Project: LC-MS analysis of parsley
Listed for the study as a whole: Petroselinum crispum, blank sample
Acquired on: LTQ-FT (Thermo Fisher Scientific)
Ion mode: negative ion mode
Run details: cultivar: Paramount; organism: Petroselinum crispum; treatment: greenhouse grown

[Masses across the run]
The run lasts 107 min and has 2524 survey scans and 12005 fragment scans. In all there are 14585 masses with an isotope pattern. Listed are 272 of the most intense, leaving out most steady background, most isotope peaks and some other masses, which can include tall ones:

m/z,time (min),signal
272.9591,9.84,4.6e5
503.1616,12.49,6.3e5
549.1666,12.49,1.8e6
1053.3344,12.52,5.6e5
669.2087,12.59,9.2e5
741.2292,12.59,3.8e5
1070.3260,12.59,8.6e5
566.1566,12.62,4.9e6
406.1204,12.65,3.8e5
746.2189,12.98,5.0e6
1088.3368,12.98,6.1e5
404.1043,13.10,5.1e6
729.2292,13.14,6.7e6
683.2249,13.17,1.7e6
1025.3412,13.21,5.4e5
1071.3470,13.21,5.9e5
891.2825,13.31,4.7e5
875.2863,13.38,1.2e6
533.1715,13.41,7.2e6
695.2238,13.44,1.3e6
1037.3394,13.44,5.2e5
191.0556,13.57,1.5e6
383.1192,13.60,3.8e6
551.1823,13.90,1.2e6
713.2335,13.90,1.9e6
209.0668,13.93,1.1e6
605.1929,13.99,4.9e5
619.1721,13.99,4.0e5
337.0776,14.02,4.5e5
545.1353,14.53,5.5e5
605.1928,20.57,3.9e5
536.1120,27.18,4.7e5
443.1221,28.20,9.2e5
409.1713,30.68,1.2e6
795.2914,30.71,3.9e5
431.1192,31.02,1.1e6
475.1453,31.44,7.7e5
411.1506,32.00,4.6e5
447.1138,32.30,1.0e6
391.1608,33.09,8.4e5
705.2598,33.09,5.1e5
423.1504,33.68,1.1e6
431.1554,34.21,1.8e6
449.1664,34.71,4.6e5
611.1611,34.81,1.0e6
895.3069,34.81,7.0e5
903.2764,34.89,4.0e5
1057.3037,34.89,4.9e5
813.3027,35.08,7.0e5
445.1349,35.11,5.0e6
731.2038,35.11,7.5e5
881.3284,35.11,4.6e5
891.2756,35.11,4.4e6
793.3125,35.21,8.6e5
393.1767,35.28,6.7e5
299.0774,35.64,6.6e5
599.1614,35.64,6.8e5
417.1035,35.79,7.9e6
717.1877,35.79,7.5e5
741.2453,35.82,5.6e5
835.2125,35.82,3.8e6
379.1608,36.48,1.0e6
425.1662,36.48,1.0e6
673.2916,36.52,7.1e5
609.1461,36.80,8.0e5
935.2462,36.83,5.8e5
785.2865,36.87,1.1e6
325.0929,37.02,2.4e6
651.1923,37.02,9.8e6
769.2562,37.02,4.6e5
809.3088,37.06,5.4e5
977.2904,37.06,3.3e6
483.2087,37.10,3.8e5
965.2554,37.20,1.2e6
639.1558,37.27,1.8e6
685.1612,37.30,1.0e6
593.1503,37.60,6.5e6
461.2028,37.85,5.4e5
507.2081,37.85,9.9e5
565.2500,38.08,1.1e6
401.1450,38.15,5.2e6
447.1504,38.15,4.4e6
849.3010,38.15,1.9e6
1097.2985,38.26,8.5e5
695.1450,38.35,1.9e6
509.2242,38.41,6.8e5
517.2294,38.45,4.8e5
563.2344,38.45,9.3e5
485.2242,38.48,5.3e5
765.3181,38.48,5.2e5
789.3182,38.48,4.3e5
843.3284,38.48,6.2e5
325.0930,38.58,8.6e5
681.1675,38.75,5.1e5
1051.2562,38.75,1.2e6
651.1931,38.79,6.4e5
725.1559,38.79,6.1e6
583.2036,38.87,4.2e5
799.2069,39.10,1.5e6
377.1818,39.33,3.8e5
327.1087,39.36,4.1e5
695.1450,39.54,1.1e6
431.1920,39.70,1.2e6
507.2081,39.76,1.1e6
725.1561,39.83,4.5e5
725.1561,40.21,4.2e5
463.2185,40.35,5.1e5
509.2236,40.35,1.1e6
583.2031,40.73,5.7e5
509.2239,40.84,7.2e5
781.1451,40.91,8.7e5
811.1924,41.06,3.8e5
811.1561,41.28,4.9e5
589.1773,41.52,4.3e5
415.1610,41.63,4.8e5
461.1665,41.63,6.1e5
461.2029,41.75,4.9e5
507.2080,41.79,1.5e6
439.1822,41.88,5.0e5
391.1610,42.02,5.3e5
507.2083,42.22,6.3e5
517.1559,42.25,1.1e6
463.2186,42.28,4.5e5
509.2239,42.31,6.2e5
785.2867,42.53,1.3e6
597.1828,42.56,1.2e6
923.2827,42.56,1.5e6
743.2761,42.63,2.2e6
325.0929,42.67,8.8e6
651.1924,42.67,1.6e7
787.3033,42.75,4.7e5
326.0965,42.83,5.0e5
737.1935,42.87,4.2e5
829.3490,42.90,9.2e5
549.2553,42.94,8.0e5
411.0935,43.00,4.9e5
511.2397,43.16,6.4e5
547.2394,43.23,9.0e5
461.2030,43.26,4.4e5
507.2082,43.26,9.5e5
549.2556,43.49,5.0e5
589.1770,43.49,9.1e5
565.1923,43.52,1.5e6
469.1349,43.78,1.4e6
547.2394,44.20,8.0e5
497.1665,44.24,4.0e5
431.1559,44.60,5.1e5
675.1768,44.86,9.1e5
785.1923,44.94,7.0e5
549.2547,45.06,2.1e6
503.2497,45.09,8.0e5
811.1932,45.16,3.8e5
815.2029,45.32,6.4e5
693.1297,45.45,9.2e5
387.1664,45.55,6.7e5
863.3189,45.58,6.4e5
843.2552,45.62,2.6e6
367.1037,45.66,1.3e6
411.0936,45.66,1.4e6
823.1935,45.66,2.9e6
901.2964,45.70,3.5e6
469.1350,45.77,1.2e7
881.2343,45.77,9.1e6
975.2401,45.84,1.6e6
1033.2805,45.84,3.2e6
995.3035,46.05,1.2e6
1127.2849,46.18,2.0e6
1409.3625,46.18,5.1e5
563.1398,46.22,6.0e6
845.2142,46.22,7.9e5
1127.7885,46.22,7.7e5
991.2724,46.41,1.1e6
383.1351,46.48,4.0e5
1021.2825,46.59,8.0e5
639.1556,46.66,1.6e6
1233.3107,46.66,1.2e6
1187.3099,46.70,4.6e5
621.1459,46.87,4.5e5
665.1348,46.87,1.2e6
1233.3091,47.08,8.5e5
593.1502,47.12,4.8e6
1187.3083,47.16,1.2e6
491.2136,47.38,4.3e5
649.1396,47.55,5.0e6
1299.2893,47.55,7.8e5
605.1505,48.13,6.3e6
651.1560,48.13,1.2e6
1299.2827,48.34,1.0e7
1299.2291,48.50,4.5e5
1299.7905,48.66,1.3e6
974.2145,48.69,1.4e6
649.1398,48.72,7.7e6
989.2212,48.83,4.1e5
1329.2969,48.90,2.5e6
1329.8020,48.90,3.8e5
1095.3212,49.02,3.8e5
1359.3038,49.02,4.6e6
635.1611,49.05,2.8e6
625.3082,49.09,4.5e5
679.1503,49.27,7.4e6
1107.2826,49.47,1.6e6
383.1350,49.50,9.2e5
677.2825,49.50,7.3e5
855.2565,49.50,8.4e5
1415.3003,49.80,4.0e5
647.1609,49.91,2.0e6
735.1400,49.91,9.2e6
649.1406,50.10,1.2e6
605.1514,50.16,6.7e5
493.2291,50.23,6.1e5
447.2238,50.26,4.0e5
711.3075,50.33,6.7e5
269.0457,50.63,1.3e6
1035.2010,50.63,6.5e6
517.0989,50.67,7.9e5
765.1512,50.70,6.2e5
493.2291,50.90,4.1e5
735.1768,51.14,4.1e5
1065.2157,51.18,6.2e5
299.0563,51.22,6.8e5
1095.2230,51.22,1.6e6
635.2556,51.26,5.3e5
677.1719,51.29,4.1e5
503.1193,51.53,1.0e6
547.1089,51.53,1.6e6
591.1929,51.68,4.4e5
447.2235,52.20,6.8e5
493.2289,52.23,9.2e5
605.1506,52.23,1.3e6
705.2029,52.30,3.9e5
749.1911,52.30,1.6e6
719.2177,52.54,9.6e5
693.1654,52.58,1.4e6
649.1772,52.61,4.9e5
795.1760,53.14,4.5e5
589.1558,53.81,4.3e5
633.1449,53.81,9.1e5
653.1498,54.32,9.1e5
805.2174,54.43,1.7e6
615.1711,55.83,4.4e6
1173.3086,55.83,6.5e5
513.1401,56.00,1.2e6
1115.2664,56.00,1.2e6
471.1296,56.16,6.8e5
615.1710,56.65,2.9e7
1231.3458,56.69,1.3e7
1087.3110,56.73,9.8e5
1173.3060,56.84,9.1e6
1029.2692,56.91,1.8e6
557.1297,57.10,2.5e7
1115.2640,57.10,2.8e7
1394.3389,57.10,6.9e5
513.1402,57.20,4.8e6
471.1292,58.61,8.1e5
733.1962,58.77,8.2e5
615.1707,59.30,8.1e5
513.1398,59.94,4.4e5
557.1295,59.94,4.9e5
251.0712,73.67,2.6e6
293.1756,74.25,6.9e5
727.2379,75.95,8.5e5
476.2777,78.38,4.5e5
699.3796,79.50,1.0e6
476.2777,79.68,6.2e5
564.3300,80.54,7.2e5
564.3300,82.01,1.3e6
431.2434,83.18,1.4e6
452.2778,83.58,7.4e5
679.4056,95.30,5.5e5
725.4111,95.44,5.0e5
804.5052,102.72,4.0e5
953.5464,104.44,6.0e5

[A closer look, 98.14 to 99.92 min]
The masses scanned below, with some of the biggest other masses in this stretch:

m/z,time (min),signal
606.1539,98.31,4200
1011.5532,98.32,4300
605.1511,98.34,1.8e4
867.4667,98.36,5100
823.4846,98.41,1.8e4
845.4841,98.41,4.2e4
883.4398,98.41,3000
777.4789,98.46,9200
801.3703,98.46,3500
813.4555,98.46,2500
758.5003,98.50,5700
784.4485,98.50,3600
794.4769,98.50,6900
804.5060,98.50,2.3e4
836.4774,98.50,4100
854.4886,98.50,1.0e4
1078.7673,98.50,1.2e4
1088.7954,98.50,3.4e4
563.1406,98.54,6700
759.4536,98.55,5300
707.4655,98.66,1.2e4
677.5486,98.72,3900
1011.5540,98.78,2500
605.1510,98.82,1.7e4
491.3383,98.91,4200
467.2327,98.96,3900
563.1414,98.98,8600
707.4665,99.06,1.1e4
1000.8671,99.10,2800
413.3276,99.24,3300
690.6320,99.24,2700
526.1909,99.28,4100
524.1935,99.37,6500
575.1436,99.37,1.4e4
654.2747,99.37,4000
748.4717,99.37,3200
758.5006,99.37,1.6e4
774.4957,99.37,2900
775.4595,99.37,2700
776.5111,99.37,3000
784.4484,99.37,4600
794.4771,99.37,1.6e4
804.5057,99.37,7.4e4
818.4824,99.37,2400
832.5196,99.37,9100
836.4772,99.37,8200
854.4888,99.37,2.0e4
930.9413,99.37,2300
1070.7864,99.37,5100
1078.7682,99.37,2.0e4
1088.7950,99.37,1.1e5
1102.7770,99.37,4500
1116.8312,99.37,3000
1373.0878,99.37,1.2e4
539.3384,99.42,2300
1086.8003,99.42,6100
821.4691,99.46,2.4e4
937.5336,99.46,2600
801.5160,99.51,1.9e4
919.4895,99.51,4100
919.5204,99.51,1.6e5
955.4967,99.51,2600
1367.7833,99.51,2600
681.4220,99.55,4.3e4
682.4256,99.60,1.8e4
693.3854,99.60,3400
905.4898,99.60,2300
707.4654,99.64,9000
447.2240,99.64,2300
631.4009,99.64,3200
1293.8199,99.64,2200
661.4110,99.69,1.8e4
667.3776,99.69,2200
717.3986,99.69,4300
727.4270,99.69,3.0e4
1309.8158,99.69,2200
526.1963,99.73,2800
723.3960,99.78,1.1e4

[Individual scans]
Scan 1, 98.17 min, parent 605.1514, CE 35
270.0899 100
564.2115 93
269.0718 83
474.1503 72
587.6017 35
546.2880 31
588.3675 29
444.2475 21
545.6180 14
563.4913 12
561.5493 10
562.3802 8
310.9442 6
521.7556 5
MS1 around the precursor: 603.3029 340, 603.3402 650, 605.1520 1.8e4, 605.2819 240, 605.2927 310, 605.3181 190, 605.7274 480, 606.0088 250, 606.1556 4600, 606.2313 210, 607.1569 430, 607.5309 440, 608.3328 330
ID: Tentative composition C28H29O15-. Some main peaks are unassigned, so the spectrum may be mixed.

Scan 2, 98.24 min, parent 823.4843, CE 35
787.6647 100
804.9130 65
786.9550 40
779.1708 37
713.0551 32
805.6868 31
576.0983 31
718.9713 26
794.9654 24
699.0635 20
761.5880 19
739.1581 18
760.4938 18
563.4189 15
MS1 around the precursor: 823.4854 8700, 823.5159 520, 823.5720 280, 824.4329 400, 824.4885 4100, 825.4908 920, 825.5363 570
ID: Tentative composition C44H71O14-. Some main peaks are unassigned, so the spectrum may be mixed.

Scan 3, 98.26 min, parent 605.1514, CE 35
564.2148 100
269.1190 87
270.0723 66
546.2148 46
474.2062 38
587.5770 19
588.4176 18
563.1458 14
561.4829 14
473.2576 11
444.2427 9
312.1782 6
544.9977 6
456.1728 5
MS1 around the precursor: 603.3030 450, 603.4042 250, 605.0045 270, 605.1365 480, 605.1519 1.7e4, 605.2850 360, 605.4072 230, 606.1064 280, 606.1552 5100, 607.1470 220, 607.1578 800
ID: Tentative composition C28H29O15-. A better scan would help confirm this. Some main peaks are unassigned, so the spectrum may be mixed.

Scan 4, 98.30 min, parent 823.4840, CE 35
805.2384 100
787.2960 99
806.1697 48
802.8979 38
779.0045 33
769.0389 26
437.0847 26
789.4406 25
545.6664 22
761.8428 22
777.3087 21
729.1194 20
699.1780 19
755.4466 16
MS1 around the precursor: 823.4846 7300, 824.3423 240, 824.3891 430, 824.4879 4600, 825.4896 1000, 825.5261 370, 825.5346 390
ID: Tentative composition C44H71O14-. Some main peaks are unassigned, so the spectrum may be mixed.

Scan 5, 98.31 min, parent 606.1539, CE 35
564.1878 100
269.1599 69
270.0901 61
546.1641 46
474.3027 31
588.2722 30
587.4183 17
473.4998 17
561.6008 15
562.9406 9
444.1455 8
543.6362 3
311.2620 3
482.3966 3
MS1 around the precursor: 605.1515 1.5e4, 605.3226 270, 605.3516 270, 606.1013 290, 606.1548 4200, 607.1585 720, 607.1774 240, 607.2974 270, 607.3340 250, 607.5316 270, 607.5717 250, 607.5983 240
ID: Tentative composition C28H29O15-. What was isolated is the M+1 isotope of that ion.

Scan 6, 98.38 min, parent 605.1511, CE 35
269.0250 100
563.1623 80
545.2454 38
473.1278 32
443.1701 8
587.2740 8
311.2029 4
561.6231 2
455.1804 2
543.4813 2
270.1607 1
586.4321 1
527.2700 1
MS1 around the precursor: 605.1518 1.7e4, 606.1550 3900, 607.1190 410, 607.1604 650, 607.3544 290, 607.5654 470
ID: Tentative composition C28H29O15-. A better scan would help confirm this.

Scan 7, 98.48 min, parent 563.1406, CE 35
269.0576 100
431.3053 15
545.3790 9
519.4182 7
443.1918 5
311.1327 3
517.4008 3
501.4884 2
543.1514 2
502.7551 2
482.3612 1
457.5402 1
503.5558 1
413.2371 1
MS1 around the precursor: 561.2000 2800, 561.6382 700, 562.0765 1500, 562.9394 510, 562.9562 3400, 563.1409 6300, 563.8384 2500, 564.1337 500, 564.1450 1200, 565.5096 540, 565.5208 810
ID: Tentative composition C26H27O14-. A better scan would help confirm this. Some main peaks are unassigned, so the spectrum may be mixed. The spectrum may be mixed.

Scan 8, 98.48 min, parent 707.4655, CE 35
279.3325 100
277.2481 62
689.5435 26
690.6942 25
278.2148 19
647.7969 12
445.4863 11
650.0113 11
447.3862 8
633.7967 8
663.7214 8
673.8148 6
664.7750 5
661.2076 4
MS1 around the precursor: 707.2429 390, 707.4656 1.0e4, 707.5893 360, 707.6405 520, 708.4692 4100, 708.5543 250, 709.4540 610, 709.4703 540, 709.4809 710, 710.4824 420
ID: Tentative composition C40H68O8P-. A better scan would help confirm this. Some main peaks are unassigned, so the spectrum may be mixed.

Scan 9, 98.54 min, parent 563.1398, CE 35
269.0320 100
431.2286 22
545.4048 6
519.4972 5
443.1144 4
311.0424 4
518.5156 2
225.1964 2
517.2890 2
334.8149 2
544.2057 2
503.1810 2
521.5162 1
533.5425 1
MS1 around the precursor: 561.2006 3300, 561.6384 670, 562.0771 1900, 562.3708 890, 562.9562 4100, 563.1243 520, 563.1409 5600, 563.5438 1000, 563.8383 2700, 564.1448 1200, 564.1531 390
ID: Tentative composition C26H27O14-. A better scan would help confirm this. The spectrum may be mixed.

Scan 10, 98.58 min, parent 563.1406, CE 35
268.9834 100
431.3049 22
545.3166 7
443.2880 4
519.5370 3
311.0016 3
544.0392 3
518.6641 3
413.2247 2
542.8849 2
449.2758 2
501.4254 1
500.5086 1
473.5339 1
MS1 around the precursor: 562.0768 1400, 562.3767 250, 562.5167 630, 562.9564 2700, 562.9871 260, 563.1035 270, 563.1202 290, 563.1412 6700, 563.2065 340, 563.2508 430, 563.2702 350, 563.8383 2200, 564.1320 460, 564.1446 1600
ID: Tentative composition C26H27O14-. A better scan would help confirm this. Some main peaks are unassigned, so the spectrum may be mixed. The spectrum may be mixed.

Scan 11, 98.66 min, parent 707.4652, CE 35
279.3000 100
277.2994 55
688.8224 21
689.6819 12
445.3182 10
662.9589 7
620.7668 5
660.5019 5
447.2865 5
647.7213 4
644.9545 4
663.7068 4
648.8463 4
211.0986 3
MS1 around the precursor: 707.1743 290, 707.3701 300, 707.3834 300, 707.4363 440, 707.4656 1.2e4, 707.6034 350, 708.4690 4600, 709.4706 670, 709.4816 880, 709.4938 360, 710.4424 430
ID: Tentative composition C38H69NaO8P-. This ion alone may not settle the call. Some main peaks are unassigned, so the spectrum may be mixed.

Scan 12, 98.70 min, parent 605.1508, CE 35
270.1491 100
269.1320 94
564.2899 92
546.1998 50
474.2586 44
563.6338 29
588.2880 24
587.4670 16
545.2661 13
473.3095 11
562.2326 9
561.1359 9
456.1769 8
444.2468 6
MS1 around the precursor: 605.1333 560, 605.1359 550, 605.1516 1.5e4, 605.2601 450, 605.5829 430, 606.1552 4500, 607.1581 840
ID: Tentative composition C28H29O15-. A better scan would help confirm this. Some main peaks are unassigned, so the spectrum may be mixed.

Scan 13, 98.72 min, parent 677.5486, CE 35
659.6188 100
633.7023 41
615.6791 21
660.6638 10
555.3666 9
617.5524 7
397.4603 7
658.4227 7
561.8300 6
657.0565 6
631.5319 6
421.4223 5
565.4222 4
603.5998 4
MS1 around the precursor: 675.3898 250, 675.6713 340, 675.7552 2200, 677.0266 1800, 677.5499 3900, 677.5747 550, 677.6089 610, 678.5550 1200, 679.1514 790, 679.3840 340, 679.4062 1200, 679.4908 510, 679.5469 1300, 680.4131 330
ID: Likely inorganic or metal-containing ion. (p = 0.65)

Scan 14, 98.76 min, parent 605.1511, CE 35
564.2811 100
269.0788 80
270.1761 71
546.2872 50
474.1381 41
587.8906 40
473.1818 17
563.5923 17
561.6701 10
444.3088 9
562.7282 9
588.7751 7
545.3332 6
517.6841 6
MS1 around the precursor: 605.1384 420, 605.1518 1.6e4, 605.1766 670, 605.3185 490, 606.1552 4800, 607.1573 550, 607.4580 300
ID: Tentative composition C28H29O15-. Some main peaks are unassigned, so the spectrum may be mixed.

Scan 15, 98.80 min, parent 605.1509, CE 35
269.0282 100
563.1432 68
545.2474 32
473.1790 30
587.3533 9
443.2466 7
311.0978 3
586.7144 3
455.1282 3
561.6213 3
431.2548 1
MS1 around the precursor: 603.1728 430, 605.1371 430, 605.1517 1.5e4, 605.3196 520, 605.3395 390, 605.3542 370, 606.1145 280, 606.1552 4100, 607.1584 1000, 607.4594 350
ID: Tentative composition C28H29O15-. A better scan would help confirm this.

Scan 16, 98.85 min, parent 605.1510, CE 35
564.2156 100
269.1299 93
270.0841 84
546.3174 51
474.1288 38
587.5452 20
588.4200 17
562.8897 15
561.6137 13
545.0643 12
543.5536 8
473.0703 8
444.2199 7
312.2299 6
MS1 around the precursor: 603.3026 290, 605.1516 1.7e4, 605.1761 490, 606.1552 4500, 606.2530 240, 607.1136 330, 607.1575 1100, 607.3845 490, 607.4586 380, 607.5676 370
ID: Tentative composition C28H29O15-. A better scan would help confirm this. Some main peaks are unassigned, so the spectrum may be mixed.

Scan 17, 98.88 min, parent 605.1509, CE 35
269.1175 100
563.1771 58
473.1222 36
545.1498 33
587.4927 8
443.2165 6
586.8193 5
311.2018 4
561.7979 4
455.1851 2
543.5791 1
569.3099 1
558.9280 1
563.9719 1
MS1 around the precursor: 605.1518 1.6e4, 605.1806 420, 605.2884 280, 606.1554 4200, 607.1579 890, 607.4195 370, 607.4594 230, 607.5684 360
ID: Tentative composition C28H29O15-. A better scan would help confirm this. (p = 0.79).
Peaks: m/z 473.1222 C27H21O8-; m/z 269.1175 C17H17O3-

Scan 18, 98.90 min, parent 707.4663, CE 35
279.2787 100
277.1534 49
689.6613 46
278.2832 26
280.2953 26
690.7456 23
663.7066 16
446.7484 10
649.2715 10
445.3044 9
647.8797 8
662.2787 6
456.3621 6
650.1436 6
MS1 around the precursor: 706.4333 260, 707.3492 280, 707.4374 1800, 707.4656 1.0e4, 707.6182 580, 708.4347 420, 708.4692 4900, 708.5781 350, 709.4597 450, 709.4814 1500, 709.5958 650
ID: Tentative composition C38H69NaO8P-. This ion alone may not settle the call. Some main peaks are unassigned, so the spectrum may be mixed.

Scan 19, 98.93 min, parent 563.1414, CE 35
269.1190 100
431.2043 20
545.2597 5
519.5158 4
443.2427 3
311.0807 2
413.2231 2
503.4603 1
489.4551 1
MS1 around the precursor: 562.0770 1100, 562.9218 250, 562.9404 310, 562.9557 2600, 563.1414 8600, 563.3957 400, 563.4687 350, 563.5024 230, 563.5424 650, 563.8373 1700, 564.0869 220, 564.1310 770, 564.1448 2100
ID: The ion is C26H27O14-. A better scan would help confirm this. (p = 0.93).
Candidates for C26H28O14 [M-H]-, with the chance of each: Schaftoside, O=c1cc(-c2ccc(O)cc2)oc2c(C3OCC(O)C(O)C3O)c(O)c(C3OC(CO)C(O)C(O)C3O)c(O)c12 21%; Apiin, O=c1cc(-c2ccc(O)cc2)oc2cc(OC3OC(CO)C(O)C(O)C3OC3OCC(O)(CO)C3O)cc(O)c12 3%; Isoschaftoside, O=c1cc(-c2ccc(O)cc2)oc2c(C3OC(CO)C(O)C(O)C3O)c(O)c(C3OCC(O)C(O)C3O)c(O)c12 3%; something else 73%
Peaks: m/z 269.1190 C17H17O3-

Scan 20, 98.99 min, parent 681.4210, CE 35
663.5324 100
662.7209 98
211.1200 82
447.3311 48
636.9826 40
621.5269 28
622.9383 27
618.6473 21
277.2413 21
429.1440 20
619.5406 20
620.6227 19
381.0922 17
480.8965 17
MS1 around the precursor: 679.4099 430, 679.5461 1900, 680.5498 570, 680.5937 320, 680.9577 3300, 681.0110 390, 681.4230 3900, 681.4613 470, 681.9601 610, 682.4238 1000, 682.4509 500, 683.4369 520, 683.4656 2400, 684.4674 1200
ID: Tentative composition C37H61O11-. A better scan would help confirm this. Some main peaks are unassigned, so the spectrum may be mixed. The spectrum may be mixed.

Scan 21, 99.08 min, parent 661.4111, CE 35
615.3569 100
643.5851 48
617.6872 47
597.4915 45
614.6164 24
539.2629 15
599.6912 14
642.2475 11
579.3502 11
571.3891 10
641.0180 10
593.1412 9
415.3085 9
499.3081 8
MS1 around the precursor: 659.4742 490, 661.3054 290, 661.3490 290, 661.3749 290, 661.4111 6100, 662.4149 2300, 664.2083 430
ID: Tentative composition C41H57O7-. A better scan would help confirm this. Some main peaks are unassigned, so the spectrum may be mixed.

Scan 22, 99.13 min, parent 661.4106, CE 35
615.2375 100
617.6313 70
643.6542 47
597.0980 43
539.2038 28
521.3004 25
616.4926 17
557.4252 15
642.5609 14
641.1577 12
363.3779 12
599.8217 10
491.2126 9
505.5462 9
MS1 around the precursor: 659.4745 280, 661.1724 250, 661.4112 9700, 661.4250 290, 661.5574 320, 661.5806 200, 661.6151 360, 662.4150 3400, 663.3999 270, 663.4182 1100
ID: Tentative composition C41H57O7-. A better scan would help confirm this. Some main peaks are unassigned, so the spectrum may be mixed.

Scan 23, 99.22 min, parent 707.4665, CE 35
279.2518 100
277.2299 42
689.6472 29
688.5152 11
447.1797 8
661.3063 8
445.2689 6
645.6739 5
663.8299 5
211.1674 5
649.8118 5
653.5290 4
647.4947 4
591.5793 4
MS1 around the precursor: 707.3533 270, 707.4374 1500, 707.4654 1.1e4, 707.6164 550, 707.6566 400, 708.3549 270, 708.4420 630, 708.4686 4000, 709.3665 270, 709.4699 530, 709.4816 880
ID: Tentative composition C38H69NaO8P-. This ion alone may not settle the call. Some main peaks are unassigned, so the spectrum may be mixed.

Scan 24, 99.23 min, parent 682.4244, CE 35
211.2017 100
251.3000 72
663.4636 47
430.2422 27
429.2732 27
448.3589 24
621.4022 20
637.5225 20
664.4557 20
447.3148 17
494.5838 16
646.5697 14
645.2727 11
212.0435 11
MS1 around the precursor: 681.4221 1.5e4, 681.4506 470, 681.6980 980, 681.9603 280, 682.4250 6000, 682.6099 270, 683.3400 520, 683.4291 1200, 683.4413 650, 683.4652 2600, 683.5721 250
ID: Tentative composition C37H61O11-. What was isolated is the M+1 isotope of that ion.

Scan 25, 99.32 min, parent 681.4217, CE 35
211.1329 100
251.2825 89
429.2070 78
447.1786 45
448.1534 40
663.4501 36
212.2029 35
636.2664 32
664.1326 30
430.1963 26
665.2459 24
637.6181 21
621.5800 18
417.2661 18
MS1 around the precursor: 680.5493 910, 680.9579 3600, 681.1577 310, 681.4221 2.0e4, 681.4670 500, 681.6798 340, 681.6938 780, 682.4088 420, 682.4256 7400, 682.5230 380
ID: Tentative composition C37H61O11-. Some main peaks are unassigned, so the spectrum may be mixed.

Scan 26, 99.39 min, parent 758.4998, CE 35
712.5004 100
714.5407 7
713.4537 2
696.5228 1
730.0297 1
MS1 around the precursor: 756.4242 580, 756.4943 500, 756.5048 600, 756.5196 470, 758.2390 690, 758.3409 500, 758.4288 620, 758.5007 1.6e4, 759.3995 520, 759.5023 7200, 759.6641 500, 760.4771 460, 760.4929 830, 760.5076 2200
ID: Tentative composition C40H73NO10P-. A better scan would help confirm this.

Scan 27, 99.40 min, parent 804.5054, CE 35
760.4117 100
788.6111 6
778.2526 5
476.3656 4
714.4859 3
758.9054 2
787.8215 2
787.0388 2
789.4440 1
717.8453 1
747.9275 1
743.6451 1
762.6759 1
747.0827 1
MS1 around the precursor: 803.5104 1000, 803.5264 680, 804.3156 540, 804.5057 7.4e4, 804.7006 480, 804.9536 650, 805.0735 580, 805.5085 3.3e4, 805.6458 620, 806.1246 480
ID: Elutes with scan 26, and the two masses fit one molecule, C40H74NO10P, as [M-H]- there and [M+HCOO]- here. So this ion is probably C41H75NO12P-.

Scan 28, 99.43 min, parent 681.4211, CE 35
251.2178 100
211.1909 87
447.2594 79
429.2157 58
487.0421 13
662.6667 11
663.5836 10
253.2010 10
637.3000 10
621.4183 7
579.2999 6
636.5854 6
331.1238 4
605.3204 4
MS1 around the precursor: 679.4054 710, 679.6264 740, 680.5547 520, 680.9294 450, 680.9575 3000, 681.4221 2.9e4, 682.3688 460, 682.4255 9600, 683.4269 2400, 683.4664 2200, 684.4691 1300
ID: Tentative composition C37H61O11-. A better scan would help confirm this. Some main peaks are unassigned, so the spectrum may be mixed.

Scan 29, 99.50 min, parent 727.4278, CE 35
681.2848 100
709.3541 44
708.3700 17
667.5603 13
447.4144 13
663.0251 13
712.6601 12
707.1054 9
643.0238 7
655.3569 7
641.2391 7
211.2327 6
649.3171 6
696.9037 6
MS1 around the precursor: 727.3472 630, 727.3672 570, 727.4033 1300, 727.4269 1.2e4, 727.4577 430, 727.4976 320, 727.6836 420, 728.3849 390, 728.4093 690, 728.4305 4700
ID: Tentative composition C38H63O13-. This ion alone may not settle the call. Some main peaks are unassigned, so the spectrum may be mixed.

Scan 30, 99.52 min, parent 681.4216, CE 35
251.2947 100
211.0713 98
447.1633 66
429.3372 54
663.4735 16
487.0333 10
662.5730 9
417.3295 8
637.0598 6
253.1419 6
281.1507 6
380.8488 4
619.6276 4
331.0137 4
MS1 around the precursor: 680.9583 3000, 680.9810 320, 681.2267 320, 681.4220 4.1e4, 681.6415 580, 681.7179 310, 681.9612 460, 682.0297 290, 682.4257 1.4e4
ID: Tentative composition C37H61O11-. A better scan would help confirm this. Some main peaks are unassigned, so the spectrum may be mixed.

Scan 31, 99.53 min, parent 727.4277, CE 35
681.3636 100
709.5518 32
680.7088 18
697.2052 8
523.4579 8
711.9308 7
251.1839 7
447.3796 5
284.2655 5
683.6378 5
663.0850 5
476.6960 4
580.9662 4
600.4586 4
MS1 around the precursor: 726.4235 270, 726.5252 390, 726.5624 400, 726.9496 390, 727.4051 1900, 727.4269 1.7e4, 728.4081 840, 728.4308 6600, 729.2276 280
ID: Tentative composition C38H63O13-. This ion alone may not settle the call. Some main peaks are unassigned, so the spectrum may be mixed.

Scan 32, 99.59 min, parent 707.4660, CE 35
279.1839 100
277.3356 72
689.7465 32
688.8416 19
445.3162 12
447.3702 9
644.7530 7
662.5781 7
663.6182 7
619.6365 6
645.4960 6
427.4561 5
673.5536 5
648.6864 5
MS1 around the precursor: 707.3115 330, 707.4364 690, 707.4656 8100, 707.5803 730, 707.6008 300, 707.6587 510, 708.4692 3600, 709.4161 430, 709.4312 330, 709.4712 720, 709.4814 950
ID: Tentative composition C38H69NaO8P-. This ion alone may not settle the call. Some main peaks are unassigned, so the spectrum may be mixed.

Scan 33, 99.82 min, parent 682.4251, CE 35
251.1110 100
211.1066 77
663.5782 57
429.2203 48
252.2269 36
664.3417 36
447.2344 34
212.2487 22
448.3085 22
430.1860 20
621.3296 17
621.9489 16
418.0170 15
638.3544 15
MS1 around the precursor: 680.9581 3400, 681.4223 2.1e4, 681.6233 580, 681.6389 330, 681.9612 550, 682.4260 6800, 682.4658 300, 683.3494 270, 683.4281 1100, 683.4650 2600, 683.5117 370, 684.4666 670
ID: Tentative composition C37H61O11-. What was isolated is the M+1 isotope of that ion.

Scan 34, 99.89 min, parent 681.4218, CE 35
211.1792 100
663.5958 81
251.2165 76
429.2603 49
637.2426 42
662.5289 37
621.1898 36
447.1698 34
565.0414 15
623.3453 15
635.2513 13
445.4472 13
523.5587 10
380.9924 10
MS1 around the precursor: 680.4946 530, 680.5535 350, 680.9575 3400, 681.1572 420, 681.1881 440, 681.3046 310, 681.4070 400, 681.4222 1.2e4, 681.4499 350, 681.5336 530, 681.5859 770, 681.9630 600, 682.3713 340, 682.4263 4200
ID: Tentative composition C37H61O11-. A better scan would help confirm this. Some main peaks are unassigned, so the spectrum may be mixed.

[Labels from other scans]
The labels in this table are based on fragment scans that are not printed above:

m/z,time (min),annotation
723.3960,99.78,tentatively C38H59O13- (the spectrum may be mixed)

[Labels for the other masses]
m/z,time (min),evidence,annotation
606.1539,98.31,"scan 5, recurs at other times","perhaps an isotope peak of C28H29O15- (perhaps background, or a peak's tail)"
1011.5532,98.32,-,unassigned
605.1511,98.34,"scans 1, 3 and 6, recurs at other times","tentatively C28H29O15- (the spectrum may be mixed) (perhaps background, or a peak's tail)"
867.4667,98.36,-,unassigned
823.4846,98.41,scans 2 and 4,"tentatively C44H71O14- (the spectrum may be mixed), which with 777.4789 and 813.4555 fits [M+HCOO]- of C43H70O12"
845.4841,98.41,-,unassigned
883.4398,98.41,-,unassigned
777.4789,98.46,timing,probably [M-H]- of the molecule that gives 823.4846 (tentatively C43H70O12)
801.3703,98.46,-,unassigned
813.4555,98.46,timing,probably [M+Cl]- of the molecule that gives 823.4846 (tentatively C43H70O12)
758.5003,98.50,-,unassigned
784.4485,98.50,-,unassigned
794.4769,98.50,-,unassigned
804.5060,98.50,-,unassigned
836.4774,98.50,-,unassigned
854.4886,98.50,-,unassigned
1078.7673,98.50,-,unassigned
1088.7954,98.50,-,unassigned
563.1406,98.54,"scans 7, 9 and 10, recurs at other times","tentatively C26H27O14- (the spectrum may be mixed) (perhaps background, or a peak's tail)"
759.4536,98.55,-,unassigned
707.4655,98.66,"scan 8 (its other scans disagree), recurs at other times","tentatively C40H68O8P- (the spectrum may be mixed) (perhaps background, or a peak's tail)"
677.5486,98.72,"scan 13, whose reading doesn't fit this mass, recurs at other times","unassigned (perhaps background, or a peak's tail)"
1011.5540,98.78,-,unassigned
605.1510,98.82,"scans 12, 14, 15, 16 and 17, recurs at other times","tentatively C28H29O15- (the spectrum may be mixed) (perhaps background, or a peak's tail)"
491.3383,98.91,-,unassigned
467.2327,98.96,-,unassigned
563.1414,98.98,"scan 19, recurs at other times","probably C26H27O14- (perhaps background, or a peak's tail)"
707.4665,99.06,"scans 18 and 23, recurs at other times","tentatively C38H69NaO8P- (the spectrum may be mixed) (perhaps background, or a peak's tail)"
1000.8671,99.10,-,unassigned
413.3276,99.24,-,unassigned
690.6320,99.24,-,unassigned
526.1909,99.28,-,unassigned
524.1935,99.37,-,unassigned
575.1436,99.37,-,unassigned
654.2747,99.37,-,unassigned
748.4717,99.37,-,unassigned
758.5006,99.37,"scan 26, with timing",probably [M-H]- of the molecule that gives 804.5057 (tentatively C40H74NO10P)
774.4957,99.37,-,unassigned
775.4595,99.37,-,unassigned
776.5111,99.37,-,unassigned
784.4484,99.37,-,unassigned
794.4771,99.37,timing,probably [M+Cl]- of the molecule that gives 804.5057 (tentatively C40H74NO10P)
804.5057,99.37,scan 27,"tentatively C41H75NO12P- (the spectrum may be mixed), which with 758.5006 and 794.4771 fits [M+HCOO]- of C40H74NO10P"
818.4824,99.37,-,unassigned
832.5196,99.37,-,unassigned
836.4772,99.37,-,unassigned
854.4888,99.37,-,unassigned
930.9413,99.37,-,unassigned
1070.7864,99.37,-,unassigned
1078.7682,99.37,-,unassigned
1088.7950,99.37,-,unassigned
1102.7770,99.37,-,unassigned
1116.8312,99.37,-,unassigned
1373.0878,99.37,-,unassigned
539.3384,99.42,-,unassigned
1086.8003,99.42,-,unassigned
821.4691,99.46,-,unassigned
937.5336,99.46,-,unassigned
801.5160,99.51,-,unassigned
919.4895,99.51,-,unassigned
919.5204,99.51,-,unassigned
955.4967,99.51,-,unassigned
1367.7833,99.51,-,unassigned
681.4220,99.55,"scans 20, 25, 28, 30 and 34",tentatively C37H61O11- (the spectrum may be mixed)
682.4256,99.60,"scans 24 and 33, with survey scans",probably an isotope peak of 681.4220
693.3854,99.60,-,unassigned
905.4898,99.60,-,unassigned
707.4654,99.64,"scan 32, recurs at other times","tentatively C38H69NaO8P- (the spectrum may be mixed) (perhaps background, or a peak's tail)"
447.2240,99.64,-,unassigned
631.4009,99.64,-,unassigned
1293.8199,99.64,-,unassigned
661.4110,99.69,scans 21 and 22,tentatively C41H57O7- (the spectrum may be mixed)
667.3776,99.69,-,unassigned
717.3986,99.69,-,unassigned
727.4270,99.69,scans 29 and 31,tentatively C38H63O13- (the spectrum may be mixed)
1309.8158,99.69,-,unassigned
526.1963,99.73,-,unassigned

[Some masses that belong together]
- At 98.41 min, 3 masses probably come from one molecule, C43H70O12: 823.4846 [M+HCOO]-, 777.4789 [M-H]- and 813.4555 [M+Cl]-.
- At 99.37 min, 3 masses probably come from one molecule, C40H74NO10P: 804.5057 [M+HCOO]-, 758.5006 [M-H]- and 794.4771 [M+Cl]-.